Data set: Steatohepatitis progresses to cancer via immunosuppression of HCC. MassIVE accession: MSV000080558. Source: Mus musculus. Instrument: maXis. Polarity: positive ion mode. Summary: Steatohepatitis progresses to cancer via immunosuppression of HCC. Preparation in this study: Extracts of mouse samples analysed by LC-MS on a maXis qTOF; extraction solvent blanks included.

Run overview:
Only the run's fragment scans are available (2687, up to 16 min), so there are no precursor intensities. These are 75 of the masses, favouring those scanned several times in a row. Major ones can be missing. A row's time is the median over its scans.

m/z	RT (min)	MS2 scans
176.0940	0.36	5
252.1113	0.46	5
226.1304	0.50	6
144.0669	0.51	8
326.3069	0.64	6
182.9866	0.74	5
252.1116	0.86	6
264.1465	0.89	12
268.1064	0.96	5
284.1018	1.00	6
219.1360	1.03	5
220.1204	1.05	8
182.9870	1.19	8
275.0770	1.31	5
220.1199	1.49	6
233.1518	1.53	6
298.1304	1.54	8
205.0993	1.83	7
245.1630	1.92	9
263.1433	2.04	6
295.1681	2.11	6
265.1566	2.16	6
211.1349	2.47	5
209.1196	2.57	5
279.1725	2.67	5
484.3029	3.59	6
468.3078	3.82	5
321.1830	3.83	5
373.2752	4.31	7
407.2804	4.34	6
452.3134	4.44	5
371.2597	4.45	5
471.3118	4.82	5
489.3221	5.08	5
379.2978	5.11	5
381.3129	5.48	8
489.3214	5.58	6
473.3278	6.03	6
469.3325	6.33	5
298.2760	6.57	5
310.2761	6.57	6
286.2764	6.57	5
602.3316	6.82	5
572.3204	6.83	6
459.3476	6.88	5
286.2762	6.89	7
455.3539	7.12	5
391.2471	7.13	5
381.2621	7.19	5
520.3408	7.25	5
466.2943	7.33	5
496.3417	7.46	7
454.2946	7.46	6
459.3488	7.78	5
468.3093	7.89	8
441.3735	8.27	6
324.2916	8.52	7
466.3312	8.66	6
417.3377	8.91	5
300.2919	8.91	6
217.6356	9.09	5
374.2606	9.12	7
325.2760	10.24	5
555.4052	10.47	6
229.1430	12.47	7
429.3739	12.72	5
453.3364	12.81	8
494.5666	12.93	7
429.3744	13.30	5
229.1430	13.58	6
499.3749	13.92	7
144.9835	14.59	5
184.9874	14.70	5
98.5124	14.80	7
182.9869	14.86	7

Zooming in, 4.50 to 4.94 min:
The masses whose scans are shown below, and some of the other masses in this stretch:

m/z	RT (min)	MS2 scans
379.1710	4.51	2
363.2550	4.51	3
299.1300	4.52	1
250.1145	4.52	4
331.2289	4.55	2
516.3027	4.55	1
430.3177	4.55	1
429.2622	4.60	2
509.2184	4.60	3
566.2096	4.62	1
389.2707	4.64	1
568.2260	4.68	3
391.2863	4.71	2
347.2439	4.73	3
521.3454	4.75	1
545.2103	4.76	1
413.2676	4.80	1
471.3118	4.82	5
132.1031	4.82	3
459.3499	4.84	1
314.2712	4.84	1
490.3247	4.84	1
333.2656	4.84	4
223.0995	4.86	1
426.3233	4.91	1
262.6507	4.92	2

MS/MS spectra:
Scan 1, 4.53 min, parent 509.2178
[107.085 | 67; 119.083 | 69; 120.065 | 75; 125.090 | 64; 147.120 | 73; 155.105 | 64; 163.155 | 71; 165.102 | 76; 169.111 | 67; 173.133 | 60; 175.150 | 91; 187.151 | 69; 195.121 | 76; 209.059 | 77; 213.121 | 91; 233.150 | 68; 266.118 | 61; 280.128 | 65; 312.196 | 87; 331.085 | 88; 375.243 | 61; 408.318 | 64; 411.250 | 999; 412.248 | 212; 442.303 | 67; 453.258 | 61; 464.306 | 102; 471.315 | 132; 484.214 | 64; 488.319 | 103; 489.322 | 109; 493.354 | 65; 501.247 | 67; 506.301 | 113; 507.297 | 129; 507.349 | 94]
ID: Likely formula C24H38O8S ([M+Na]+, ion C24H38NaO8S+). This scan alone may not settle the call. Estimated probability 0.92.
Fragment ions: 411.250 C24H36NaO4+ (loss of H2O4S); 195.121 C12H19S+; 187.151 C11H23S+; 175.150 C13H19+; 173.133 C13H17+; 155.105 C7H16NaO2+; 147.120 C8H19S+
Structure candidates for C24H38O8S [M+Na]+, most likely first: 12% CC(CCC(=O)O)C1CCC2C3C(O)CC4CC(OS(=O)(=O)O)CCC4(C)C3CC(=O)C12C (in silico); 11% CC(CCC(=O)O)C1CCC2C3C(OS(=O)(=O)O)CC4CC(=O)CCC4(C)C3CC(O)C12C; 3% CC(CCC(=O)O)C1CCC2C3C(=O)CC4CC(O)CCC4(C)C3CC(OS(=O)(=O)O)C12C (in silico); 74% not listed

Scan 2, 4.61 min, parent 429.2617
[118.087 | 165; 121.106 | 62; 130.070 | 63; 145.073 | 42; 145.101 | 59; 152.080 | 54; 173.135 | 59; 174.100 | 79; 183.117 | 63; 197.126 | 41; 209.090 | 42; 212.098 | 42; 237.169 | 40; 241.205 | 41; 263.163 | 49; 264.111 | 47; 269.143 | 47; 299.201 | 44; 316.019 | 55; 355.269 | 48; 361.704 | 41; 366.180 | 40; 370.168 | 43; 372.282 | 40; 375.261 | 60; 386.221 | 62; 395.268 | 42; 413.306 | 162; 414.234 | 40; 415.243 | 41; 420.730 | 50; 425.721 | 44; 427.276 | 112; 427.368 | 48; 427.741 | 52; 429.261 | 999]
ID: Tentative composition C26H37O5+. May be an in-source fragment.

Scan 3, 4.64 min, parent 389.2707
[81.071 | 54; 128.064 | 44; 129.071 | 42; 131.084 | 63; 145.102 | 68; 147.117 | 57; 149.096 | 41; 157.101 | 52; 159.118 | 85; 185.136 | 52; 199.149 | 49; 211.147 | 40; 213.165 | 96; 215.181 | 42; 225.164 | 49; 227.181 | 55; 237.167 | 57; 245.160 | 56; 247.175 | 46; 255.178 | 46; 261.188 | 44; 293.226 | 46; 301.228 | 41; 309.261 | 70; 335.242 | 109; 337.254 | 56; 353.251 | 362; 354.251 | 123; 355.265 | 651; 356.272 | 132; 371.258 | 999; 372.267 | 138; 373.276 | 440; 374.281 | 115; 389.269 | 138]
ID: Ion formula C24H37O4+; adduct and structure open.

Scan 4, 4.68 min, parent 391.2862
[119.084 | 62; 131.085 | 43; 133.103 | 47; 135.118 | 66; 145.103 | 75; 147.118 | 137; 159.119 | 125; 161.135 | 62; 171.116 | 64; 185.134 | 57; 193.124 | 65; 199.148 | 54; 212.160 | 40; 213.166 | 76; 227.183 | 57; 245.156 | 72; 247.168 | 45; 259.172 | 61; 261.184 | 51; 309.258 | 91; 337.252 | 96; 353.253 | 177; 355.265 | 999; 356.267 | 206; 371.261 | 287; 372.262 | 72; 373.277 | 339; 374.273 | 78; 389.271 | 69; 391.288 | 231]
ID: Ion formula C24H39O4+; adduct and structure open. Estimated probability 1.00.
Fragment ions: 391.288 precursor; 373.277 C24H37O3+ (loss of H2O); 355.265 C24H35O2+ (loss of 2 H2O); 337.252 C24H33O+ (loss of 3 H2O); 309.258 C23H33+; 261.184 C17H25O2+; 259.172 C17H23O2+; 247.168 C16H23O2+; 245.156 C16H21O2+; 213.166 C16H21+; 199.148 C15H19+; 193.124 C12H17O2+; 185.134 C14H17+; 147.118 C11H15+; 145.103 C11H13+; 135.118 C10H15+; 133.103 C10H13+; 131.085 C10H11+

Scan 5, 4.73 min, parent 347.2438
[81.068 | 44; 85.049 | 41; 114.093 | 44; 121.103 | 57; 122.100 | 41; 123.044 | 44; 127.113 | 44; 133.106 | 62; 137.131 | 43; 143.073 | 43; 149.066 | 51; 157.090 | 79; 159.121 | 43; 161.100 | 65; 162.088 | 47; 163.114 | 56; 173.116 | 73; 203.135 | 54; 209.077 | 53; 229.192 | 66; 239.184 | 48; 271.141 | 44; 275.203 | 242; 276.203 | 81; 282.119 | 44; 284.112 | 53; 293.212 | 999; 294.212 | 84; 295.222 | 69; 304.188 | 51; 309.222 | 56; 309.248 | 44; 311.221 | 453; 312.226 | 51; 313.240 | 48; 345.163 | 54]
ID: Likely formula C18H34O6 ([M+H]+, ion C18H35O6+). Estimated probability 0.87.
Fragment ions: 311.221 C18H31O4+ (loss of 2 H2O); 293.212 C18H29O3+ (loss of 3 H2O); 275.203 C18H27O2+; 127.113 C8H15O+; 123.044 C7H7O2+
Structure candidates for C18H34O6 [M+H]+, most likely first: 43% Phloionic acid, O=C(O)CCCCCCCC(O)C(O)CCCCCCCC(=O)O; 5% 13-(2,3-dihydroxycyclopentyl)-6,7-dihydroxytridecanoic acid, O=C(O)CCCCC(O)C(O)CCCCCCC1CCC(O)C1O; 4% CCCCCC(O)C(O)C1OC1C(O)CCCCCCCC(=O)O; 48% not listed

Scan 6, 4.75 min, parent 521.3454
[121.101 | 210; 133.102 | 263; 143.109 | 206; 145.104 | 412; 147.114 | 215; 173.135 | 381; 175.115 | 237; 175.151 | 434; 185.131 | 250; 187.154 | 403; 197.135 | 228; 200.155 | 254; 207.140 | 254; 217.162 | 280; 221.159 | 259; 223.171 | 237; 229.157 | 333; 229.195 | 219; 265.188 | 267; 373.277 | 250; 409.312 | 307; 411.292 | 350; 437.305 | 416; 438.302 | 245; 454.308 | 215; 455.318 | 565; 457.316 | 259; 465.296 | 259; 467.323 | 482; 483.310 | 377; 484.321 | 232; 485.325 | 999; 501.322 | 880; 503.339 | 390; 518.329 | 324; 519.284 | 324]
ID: Ion formula C30H49O7+; adduct and structure open. This scan alone may not settle the call.

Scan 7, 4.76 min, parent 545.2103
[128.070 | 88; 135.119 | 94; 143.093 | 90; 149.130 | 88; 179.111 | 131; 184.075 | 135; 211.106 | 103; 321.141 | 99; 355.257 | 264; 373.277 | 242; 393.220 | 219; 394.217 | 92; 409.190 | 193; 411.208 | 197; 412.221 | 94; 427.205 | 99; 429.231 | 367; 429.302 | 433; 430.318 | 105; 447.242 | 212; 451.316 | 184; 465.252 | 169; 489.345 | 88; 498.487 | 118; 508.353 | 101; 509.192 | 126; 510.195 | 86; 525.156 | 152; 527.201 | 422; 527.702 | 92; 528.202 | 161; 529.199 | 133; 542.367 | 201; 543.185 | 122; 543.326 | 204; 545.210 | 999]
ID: Neutral losses: H2O to 527.201, 2 H2O to 509.192, SO3 to 465.252. Fragments with one fitting formula: 135.119 C10H15+.

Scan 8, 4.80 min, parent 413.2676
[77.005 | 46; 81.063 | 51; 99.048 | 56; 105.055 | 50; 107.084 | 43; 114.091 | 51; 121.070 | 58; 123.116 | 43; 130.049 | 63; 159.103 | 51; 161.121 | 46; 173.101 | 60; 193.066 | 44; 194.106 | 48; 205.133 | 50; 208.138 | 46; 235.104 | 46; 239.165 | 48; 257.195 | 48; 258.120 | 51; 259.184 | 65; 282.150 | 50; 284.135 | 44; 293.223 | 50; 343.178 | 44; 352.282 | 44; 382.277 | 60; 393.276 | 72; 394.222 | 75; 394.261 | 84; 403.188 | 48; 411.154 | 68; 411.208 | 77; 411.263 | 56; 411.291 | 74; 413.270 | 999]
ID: Tentative composition C24H38NaO4+. This scan alone may not settle the call.

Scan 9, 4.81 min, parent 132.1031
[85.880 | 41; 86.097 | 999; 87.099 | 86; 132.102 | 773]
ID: Likely formula C6H13NO2 ([M+H]+, ion C6H14NO2+). Estimated probability 0.99.
Fragment ions: 132.102 precursor; 86.097 C5H12N+ (loss of CH2O2)
Structure candidates for C6H13NO2 [M+H]+, most likely first: 7% 2-(propylamino)propanoic acid, CCCNC(C)C(=O)O; 7% Leucine, CC(C)CC(N)C(=O)O; 86% not listed

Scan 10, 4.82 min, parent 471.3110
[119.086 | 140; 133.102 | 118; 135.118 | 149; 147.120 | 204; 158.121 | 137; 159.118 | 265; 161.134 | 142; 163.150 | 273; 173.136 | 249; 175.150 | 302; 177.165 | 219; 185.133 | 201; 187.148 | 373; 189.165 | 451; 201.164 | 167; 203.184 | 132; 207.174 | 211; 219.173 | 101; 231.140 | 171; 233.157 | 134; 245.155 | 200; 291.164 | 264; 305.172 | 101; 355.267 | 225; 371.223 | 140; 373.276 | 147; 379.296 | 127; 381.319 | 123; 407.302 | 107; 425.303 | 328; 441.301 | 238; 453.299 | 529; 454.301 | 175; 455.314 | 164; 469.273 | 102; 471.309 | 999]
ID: Likely formula C29H42O5 ([M+H]+, ion C29H43O5+). Estimated probability 0.85.
Fragment ions: 471.309 precursor; 453.299 C29H41O4+ (loss of H2O); 441.301 C28H41O4+ (loss of CH2O); 425.303 C28H41O3+ (loss of CH2O2); 381.319 C27H41O+ (loss of C2H2O4); 373.276 C24H37O3+ (loss of C5H6O2); 371.223 C23H31O4+; 355.267 C24H35O2+; 245.155 C16H21O2+; 231.140 C15H19O2+; 207.174 C14H23O+; 201.164 C15H21+; 189.165 C14H21+; 187.148 C14H19+; 185.133 C14H17+; 177.165 C13H21+; 175.150 C13H19+; 163.150 C12H19+; 161.134 C12H17+; 159.118 C12H15+; 135.118 C10H15+; 133.102 C10H13+; 119.086 C9H11+

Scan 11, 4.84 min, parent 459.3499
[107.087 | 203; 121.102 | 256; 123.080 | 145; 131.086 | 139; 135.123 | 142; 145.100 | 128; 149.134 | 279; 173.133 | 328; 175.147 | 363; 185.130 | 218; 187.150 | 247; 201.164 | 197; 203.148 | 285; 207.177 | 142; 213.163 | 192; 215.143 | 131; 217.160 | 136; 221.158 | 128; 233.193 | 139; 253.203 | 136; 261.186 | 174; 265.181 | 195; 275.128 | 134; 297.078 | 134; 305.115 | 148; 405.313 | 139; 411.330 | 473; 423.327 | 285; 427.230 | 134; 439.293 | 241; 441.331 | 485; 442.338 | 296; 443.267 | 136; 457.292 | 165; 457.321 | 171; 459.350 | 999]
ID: Neutral losses: 2 H2O to 423.327. Fragments with one fitting formula: 149.134 C11H17+, 131.086 C10H11+, 121.102 C9H13+, 107.087 C8H11+.

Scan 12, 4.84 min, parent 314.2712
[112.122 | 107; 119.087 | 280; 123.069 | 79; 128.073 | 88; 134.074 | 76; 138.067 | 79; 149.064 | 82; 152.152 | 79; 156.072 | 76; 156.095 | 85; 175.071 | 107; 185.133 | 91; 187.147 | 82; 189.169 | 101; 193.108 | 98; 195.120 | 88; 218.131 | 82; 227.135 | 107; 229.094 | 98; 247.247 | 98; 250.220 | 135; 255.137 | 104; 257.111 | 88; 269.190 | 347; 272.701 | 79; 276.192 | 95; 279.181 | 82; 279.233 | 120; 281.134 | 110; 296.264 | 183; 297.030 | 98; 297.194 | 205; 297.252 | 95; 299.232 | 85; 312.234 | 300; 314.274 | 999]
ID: Neutral losses: H2O + NH3 to 279.233.

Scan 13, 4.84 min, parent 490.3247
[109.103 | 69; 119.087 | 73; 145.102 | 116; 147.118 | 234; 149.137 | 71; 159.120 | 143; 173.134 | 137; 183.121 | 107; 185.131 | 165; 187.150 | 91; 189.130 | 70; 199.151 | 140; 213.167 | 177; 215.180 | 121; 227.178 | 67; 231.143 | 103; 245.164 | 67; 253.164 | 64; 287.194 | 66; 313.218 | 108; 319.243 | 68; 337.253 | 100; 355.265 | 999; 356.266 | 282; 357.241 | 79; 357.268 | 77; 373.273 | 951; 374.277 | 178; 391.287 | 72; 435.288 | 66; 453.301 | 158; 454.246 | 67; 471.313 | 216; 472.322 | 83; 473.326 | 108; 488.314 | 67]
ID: Tentative composition C29H45O6+. What was isolated is the M+1 isotope of that ion. Estimated probability 0.76.

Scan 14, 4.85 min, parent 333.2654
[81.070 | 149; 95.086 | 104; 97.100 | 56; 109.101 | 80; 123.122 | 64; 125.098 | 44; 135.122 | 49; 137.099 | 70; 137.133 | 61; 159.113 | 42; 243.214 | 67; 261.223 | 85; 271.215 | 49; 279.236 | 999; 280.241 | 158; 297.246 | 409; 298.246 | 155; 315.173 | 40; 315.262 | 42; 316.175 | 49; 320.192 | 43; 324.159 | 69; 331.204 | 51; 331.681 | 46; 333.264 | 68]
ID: Ion formula C18H37O5+; adduct and structure open. This scan alone may not settle the call.

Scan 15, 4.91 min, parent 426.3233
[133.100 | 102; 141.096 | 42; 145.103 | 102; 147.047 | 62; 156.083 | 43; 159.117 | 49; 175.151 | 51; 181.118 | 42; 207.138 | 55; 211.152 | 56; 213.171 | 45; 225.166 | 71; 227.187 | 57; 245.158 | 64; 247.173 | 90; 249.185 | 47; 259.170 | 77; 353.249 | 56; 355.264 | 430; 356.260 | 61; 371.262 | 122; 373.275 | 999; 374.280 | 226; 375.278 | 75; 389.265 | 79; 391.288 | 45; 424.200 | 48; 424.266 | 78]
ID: [M+NH4]+ of C24H40O5; probably cholic acid, CC(CCC(=O)O)C1CCC2C3C(O)CC4CC(O)CCC4(C)C3CC(O)C12C or a near isomer. Estimated probability 0.76.
Fragment ions: 391.288 C24H39O4+ (loss of H2O + NH3); 373.275 C24H37O3+ (loss of 2 H2O + NH3); 356.260 C23H34NO2+; 355.264 C24H35O2+; 249.185 C16H25O2+; 225.166 C17H21+; 207.138 C13H19O2+; 159.117 C12H15+; 145.103 C11H13+; 133.100 C10H13+
Structure candidates for C24H40O5 [M+NH4]+, most likely first: 11% cholic acid, CC(CCC(=O)O)C1CCC2C3C(O)CC4CC(O)CCC4(C)C3CC(O)C12C; 5% 3alpha,11beta,12beta-Trihydroxy-5beta-cholan-24-oic Acid, CC(CCC(=O)O)C1CCC2C3CCC4CC(O)CCC4(C)C3C(O)C(O)C12C; 5% 1,3,12-Trihydroxycholan-24-oic acid, CC(CCC(=O)O)C1CCC2C3CCC4CC(O)CC(O)C4(C)C3CC(O)C12C; 4% 3a,4b,12a-Trihydroxy-5b-cholanoic acid, CC(CCC(=O)O)C1CCC2C3CCC4C(O)C(O)CCC4(C)C3CC(O)C12C; 4% avicholic acid, CC(CCC(=O)O)C1C(O)CC2C3C(O)CC4CC(O)CCC4(C)C3CCC21C; 71% not listed

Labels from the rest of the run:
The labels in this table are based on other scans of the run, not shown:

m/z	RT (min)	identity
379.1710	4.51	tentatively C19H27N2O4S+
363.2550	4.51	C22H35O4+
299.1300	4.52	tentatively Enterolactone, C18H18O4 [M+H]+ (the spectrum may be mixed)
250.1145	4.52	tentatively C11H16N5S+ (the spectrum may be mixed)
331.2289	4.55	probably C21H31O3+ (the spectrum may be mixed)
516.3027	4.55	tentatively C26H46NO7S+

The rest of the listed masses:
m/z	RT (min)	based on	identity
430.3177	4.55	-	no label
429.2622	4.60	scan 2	tentatively C26H37O5+
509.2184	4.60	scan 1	probably C24H38O8S [M+Na]+
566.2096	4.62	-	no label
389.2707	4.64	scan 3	probably C24H37O4+
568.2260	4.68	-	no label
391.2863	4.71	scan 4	C24H39O4+
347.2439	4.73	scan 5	probably C18H34O6 [M+H]+
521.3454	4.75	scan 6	probably C30H49O7+
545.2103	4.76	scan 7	no label
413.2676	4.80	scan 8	tentatively C24H38NaO4+
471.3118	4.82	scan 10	probably C29H42O5 [M+H]+
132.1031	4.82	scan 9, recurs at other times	probably C6H13NO2 [M+H]+ (perhaps background, or a peak's tail)
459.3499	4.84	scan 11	no label
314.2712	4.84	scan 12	no label
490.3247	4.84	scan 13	perhaps an isotope peak of C29H45O6+
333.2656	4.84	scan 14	probably C18H37O5+
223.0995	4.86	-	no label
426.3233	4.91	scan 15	likely cholic acid or an isomer, C24H40O5 [M+NH4]+
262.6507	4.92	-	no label